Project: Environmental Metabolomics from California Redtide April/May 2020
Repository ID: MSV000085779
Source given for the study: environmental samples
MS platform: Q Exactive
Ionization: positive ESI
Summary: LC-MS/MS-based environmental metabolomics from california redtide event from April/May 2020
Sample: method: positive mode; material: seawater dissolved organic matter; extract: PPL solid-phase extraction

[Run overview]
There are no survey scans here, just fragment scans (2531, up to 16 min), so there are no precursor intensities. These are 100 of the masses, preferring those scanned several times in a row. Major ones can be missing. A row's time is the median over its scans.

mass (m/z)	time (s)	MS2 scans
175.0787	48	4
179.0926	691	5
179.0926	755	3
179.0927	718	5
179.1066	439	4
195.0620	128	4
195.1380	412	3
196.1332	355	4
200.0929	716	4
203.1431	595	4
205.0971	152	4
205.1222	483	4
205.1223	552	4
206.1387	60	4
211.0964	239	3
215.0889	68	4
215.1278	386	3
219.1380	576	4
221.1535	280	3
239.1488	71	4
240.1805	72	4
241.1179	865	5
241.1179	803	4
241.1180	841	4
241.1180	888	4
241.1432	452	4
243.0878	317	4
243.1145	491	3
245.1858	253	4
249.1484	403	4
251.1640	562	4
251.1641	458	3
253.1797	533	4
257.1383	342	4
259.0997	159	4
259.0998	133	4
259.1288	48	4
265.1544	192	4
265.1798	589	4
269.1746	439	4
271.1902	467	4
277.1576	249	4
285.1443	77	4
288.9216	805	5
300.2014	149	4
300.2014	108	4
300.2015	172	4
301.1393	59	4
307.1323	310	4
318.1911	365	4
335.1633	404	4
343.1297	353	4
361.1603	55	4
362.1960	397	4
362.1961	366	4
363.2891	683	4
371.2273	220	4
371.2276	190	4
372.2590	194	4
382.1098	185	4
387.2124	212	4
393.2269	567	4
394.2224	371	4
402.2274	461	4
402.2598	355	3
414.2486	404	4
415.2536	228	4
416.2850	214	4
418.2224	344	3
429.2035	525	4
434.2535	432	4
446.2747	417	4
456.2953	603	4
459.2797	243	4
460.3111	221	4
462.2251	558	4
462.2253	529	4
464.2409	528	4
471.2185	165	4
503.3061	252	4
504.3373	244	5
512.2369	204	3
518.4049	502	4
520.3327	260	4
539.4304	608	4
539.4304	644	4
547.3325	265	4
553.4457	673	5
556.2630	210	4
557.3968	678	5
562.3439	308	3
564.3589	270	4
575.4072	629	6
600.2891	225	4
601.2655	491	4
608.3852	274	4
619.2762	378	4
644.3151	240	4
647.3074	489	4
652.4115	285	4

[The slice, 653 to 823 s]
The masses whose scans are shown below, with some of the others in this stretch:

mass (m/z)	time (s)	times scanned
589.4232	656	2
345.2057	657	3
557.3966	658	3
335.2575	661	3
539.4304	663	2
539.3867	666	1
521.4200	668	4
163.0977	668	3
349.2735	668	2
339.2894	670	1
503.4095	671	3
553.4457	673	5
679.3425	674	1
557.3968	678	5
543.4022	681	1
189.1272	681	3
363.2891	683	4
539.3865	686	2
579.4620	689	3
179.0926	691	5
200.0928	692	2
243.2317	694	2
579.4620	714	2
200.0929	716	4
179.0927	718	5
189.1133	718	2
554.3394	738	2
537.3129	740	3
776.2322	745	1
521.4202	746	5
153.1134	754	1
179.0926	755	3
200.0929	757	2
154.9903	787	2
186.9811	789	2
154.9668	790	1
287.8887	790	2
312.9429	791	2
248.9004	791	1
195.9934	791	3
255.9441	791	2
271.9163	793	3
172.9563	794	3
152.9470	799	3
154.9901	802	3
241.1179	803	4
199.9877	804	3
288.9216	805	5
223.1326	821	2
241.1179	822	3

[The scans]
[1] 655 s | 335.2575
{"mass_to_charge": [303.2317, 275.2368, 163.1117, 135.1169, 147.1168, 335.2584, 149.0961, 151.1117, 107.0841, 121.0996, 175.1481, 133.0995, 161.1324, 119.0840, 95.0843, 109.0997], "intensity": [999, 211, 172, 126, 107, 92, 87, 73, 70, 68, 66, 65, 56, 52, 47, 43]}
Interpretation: Composition C21H35O3+; not identified further. (p = 1.00).
Peak formulas, by exact mass: 135.1169 = C10H15+; 147.1168 = C11H15+; 149.0961 = C10H13O+; 151.1117 = C10H15O+; 161.1324 = C12H17+; 163.1117 = C11H15O+; 175.1481 = C13H19+; 275.2368 = C19H31O+ (C2H4O2 lost); 303.2317 = C20H31O2+ (CH4O lost); 335.2584 = C21H35O3+ precursor

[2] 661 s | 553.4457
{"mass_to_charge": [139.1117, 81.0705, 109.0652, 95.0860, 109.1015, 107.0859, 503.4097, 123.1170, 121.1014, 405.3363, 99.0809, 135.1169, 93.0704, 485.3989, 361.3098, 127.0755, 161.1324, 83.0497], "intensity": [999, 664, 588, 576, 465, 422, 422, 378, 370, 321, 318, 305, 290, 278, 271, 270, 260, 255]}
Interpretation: Level 4: C33H61O6+.
Peak formulas, by exact mass: 81.0705 = C6H9+; 83.0497 = C5H7O+; 93.0704 = C7H9+; 95.0860 = C7H11+; 99.0809 = C6H11O+; 107.0859 = C8H11+; 109.0652 = C7H9O+; 109.1015 = C8H13+; 123.1170 = C9H15+; 127.0755 = C7H11O2+; 135.1169 = C10H15+; 139.1117 = C9H15O+; 161.1324 = C12H17+; 361.3098 = C24H41O2+; 405.3363 = C26H45O3+; 485.3989 = C32H53O3+; 503.4097 = C32H55O4+

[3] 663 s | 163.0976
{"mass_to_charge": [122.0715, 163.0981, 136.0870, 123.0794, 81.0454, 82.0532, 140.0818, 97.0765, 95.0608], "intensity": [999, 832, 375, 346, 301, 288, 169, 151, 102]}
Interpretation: Composition C8H11N4+; not identified further. (p = 1.00).
Peak formulas, by exact mass: 81.0454 = C4H5N2+ (C4H6N2 lost); 95.0608 = C5H7N2+ (C3H4N2 lost); 97.0765 = C5H9N2+ (C3H2N2 lost); 122.0715 = C6H8N3+ (C2H3N lost); 136.0870 = C7H10N3+ (HCN lost); 163.0981 = C8H11N4+ precursor

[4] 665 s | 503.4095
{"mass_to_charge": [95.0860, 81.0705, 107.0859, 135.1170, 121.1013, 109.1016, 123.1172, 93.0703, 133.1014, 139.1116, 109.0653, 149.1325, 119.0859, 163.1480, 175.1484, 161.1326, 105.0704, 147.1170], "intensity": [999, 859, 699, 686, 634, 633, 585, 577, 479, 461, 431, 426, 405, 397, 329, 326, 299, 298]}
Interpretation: Composition C32H55O4+; not identified further. (p = 0.99).
Peak formulas, by exact mass: 81.0705 = C6H9+; 93.0703 = C7H9+; 95.0860 = C7H11+; 105.0704 = C8H9+; 107.0859 = C8H11+; 109.0653 = C7H9O+; 109.1016 = C8H13+; 119.0859 = C9H11+; 123.1172 = C9H15+; 135.1170 = C10H15+; 139.1116 = C9H15O+; 147.1170 = C11H15+; 149.1325 = C11H17+; 161.1326 = C12H17+; 163.1480 = C12H19+; 175.1484 = C13H19+

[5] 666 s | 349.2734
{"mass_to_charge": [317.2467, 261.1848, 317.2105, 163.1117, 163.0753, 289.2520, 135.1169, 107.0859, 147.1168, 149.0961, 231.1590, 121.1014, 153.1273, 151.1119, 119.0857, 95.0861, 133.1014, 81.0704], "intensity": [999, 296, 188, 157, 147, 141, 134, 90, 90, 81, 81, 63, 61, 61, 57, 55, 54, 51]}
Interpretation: Composition C22H37O3+; not identified further.

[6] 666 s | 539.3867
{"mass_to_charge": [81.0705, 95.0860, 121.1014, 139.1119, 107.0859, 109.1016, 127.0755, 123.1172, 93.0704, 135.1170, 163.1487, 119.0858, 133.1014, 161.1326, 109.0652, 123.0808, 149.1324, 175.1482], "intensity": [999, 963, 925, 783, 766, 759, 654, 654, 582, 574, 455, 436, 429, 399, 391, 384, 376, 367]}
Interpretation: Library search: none. Ranked ion formulas (unconfirmed): C38H51O2+ 0.34. Low-mass fragments fit 163.1487 C12H19+, 161.1326 C12H17+, 149.1324 C11H17+, 139.1119 C9H15O+, 135.1170 C10H15+, 127.0755 C7H11O2+, 123.1172 C9H15+, 119.0858 C9H11+, 109.1016 C8H13+, 109.0652 C7H9O+, 107.0859 C8H11+, 95.0860 C7H11+, 93.0704 C7H9+, 81.0705 C6H9+.

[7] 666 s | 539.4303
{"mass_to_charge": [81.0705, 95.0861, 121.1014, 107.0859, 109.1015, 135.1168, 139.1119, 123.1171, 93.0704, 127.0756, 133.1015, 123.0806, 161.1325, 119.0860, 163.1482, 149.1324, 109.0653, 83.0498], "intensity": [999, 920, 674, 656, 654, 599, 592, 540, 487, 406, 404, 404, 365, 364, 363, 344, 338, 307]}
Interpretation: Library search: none. No formula scored well. Low-mass fragments fit 163.1482 C12H19+, 161.1325 C12H17+, 149.1324 C11H17+, 139.1119 C9H15O+, 135.1168 C10H15+, 127.0756 C7H11O2+, 123.1171 C9H15+, 119.0860 C9H11+, 109.1015 C8H13+, 109.0653 C7H9O+, 107.0859 C8H11+, 95.0861 C7H11+, 93.0704 C7H9+.

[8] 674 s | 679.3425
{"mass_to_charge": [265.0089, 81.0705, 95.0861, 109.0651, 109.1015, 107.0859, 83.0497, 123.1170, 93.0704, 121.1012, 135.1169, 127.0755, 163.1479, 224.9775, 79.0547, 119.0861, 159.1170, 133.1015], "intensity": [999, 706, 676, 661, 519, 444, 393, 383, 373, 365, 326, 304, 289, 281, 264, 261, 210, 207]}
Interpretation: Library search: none. No formula scored well. Low-mass fragments fit 163.1479 C12H19+, 159.1170 C12H15+, 135.1169 C10H15+, 127.0755 C7H11O2+, 123.1170 C9H15+, 119.0861 C9H11+, 109.1015 C8H13+, 109.0651 C7H9O+, 107.0859 C8H11+, 95.0861 C7H11+, 93.0704 C7H9+, 83.0497 C5H7O+, 79.0547 C6H7+.

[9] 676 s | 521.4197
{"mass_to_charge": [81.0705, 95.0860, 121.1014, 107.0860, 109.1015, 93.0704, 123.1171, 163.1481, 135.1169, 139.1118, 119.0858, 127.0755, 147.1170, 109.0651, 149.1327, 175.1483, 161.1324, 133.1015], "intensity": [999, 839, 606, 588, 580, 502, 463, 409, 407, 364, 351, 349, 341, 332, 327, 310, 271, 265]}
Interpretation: Likely formula C32H56O5 ([M+H]+, ion C32H57O5+). (p = 0.84).
Peak formulas, by exact mass: 81.0705 = C6H9+; 93.0704 = C7H9+; 95.0860 = C7H11+; 107.0860 = C8H11+; 109.0651 = C7H9O+; 109.1015 = C8H13+; 119.0858 = C9H11+; 123.1171 = C9H15+; 127.0755 = C7H11O2+; 135.1169 = C10H15+; 139.1118 = C9H15O+; 147.1170 = C11H15+; 149.1327 = C11H17+; 161.1324 = C12H17+; 163.1481 = C12H19+; 175.1483 = C13H19+

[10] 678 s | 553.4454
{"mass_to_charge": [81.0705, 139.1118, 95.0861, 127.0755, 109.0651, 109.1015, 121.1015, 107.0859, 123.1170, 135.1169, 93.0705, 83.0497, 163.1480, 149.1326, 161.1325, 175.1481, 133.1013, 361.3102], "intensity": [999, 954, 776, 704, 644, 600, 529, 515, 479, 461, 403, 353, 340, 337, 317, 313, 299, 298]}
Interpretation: Best ion formula, uncertain: C33H61O6+. This ion alone may not settle the call. (p = 0.73).
Peak formulas, by exact mass: 81.0705 = C6H9+; 83.0497 = C5H7O+; 93.0705 = C7H9+; 95.0861 = C7H11+; 107.0859 = C8H11+; 109.0651 = C7H9O+; 109.1015 = C8H13+; 123.1170 = C9H15+; 127.0755 = C7H11O2+; 135.1169 = C10H15+; 139.1118 = C9H15O+; 149.1326 = C11H17+; 161.1325 = C12H17+; 163.1480 = C12H19+; 175.1481 = C13H19+; 361.3102 = C24H41O2+

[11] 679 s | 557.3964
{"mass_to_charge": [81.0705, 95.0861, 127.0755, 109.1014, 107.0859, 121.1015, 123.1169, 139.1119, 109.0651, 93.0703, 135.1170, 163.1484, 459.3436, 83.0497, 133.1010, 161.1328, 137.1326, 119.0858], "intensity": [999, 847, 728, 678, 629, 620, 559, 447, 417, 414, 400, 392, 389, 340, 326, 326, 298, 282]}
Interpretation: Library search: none. No formula scored well. Low-mass fragments fit 163.1484 C12H19+, 161.1328 C12H17+, 139.1119 C9H15O+, 137.1326 C10H17+, 135.1170 C10H15+, 127.0755 C7H11O2+, 123.1169 C9H15+, 119.0858 C9H11+, 109.1014 C8H13+, 109.0651 C7H9O+, 107.0859 C8H11+, 95.0861 C7H11+, 93.0703 C7H9+, 83.0497 C5H7O+.

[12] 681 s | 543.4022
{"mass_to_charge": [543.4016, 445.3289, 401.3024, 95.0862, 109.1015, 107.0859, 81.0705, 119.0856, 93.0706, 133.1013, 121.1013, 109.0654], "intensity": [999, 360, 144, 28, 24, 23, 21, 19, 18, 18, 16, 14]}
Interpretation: Likely formula C32H56O5 ([M+Na]+, ion C32H56NaO5+). This ion alone may not settle the call. (p = 0.79).
Peak formulas, by exact mass: 81.0705 = C6H9+; 93.0706 = C7H9+; 95.0862 = C7H11+; 107.0859 = C8H11+; 109.0654 = C7H9O+; 109.1015 = C8H13+; 119.0856 = C9H11+; 401.3024 = C24H42NaO3+; 445.3289 = C26H46NaO4+ (C6H10O lost); 543.4016 = C32H56NaO5+ precursor

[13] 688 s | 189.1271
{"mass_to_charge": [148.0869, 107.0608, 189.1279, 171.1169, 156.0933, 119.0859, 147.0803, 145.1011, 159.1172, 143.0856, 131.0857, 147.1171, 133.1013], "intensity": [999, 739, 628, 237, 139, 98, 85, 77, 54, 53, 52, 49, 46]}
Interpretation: Composition C13H17O+; not identified further.

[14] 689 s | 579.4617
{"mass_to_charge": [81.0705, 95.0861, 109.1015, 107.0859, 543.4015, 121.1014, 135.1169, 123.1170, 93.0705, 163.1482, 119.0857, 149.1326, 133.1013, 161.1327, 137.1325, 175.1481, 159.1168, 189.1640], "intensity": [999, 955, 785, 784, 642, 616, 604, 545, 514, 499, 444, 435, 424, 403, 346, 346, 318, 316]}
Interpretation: Likely formula C35H62O6 ([M+H]+, ion C35H63O6+). (p = 0.80).
Peak formulas, by exact mass: 81.0705 = C6H9+; 93.0705 = C7H9+; 95.0861 = C7H11+; 107.0859 = C8H11+; 109.1015 = C8H13+; 119.0857 = C9H11+; 123.1170 = C9H15+; 135.1169 = C10H15+; 137.1325 = C10H17+; 149.1326 = C11H17+; 159.1168 = C12H15+; 161.1327 = C12H17+; 163.1482 = C12H19+; 175.1481 = C13H19+; 189.1640 = C14H21+

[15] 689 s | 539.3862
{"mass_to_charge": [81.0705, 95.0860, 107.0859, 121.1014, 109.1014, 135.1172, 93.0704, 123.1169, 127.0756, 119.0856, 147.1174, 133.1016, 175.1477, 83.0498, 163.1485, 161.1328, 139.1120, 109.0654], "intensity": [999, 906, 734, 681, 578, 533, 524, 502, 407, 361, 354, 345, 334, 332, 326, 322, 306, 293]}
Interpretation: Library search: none. No formula scored well. Low-mass fragments fit 163.1485 C12H19+, 161.1328 C12H17+, 147.1174 C11H15+, 139.1120 C9H15O+, 135.1172 C10H15+, 127.0756 C7H11O2+, 123.1169 C9H15+, 119.0856 C9H11+, 109.1014 C8H13+, 107.0859 C8H11+, 95.0860 C7H11+, 93.0704 C7H9+.

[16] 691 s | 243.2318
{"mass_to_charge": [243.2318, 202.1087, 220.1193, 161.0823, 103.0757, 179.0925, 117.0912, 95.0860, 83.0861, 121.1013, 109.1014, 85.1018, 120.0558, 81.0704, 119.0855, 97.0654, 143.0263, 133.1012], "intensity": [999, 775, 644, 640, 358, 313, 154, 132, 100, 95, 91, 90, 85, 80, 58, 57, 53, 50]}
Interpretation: Likely formula C15H30O2 ([M+H]+, ion C15H31O2+). Some main peaks are unassigned, so the spectrum may be mixed.

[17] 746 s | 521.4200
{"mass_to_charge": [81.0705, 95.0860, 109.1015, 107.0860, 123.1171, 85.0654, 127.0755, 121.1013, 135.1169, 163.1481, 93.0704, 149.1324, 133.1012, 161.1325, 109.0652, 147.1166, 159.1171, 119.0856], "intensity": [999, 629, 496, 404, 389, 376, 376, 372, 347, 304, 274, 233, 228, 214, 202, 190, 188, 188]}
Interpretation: Likely formula C32H56O5 ([M+H]+, ion C32H57O5+). (p = 0.85).
Peak formulas, by exact mass: 81.0705 = C6H9+; 85.0654 = C5H9O+; 93.0704 = C7H9+; 95.0860 = C7H11+; 107.0860 = C8H11+; 109.0652 = C7H9O+; 109.1015 = C8H13+; 119.0856 = C9H11+; 123.1171 = C9H15+; 127.0755 = C7H11O2+; 135.1169 = C10H15+; 147.1166 = C11H15+; 149.1324 = C11H17+; 159.1171 = C12H15+; 161.1325 = C12H17+; 163.1481 = C12H19+

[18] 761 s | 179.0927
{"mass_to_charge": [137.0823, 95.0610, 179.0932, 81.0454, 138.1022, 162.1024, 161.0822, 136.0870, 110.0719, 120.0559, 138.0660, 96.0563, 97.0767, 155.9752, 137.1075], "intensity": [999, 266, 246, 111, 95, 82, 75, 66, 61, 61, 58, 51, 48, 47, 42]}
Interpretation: Likely formula C8H10N4O ([M+H]+, ion C8H11N4O+). (p = 0.81).
Peak formulas, by exact mass: 81.0454 = C4H5N2+ (C4H6N2O lost); 95.0610 = C5H7N2+ (C3H4N2O lost); 96.0563 = C4H6N3+ (C4H5NO lost); 97.0767 = C5H9N2+ (C3H2N2O lost); 110.0719 = C5H8N3+ (C3H3NO lost); 120.0559 = C6H6N3+ (C2H5NO lost); 136.0870 = C7H10N3+ (HNCO lost); 137.0823 = C6H9N4+ (C2H2O lost); 138.0660 = C6H8N3O+ (C2H3N lost); 161.0822 = C8H9N4+ (H2O lost); 179.0932 = C8H11N4O+ precursor

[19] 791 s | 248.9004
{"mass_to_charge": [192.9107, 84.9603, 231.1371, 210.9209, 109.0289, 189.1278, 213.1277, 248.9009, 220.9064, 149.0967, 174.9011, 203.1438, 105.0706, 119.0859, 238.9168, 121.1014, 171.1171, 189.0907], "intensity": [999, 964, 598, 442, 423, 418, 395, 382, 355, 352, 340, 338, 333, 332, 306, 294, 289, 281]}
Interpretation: Reads as inorganic or metal-containing ion. This scan alone may not settle the call. (p = 0.78)

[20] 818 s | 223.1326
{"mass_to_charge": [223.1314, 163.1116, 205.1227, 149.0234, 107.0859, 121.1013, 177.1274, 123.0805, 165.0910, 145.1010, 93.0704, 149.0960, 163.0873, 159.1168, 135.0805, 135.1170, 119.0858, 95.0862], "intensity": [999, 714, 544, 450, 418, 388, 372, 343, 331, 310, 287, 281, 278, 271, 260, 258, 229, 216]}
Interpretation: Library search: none. No formula scored well. Neutral losses: H2O to 205.1227, CH2O2 to 177.1274, C2H4O2 to 163.1116, CH2O2 + H2O to 159.1168. Low-mass fragments fit 163.1116 C11H15O+, 159.1168 C12H15+, 149.0960 C10H13O+, 135.1170 C10H15+, 135.0805 C9H11O+, 119.0858 C9H11+, 107.0859 C8H11+, 93.0704 C7H9+.

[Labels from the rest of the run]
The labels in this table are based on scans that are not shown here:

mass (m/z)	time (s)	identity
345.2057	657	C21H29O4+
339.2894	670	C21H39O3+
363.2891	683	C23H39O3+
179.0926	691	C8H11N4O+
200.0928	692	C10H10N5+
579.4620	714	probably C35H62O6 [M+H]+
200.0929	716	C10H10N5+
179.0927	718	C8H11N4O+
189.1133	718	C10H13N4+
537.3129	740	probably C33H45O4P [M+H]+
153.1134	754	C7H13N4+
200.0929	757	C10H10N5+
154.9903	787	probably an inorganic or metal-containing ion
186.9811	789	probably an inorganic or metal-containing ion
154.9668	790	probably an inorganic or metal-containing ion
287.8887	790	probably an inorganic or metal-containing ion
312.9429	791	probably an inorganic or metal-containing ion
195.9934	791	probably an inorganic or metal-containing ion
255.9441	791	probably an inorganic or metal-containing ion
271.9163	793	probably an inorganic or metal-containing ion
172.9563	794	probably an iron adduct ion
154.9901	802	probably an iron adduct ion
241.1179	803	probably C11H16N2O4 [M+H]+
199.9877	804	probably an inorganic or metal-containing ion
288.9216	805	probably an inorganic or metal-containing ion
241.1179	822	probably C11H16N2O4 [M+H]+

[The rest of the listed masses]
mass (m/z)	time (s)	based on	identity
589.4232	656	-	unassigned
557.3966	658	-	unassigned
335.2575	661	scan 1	C21H35O3+
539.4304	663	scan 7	unassigned
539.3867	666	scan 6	unassigned
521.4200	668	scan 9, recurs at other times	probably C32H56O5 [M+H]+ (perhaps background, or a peak's tail)
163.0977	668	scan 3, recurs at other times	C8H11N4+ (perhaps background, or a peak's tail)
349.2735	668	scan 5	probably C22H37O3+
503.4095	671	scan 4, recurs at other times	C32H55O4+ (perhaps background, or a peak's tail)
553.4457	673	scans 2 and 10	C33H61O6+
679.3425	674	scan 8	unassigned
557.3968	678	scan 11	unassigned
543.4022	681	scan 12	probably C32H56O5 [M+Na]+
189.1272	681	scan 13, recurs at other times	probably C13H17O+ (perhaps background, or a peak's tail)
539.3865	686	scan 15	unassigned
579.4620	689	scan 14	probably C35H62O6 [M+H]+
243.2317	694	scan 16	probably C15H30O2 [M+H]+ (the spectrum may be mixed)
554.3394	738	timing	probably [M+NH4]+ of the molecule that gives 537.3129 (C33H45O4P)
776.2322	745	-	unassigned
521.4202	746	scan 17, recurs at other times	probably C32H56O5 [M+H]+ (perhaps background, or a peak's tail)
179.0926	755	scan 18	probably C8H10N4O [M+H]+
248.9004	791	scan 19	probably an inorganic or metal-containing ion
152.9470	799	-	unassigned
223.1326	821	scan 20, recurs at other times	unassigned (perhaps background, or a peak's tail)

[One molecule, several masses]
- At 740 s, 2 masses probably come from one molecule, C33H45O4P: 537.3129 [M+H]+ and 554.3394 [M+NH4]+.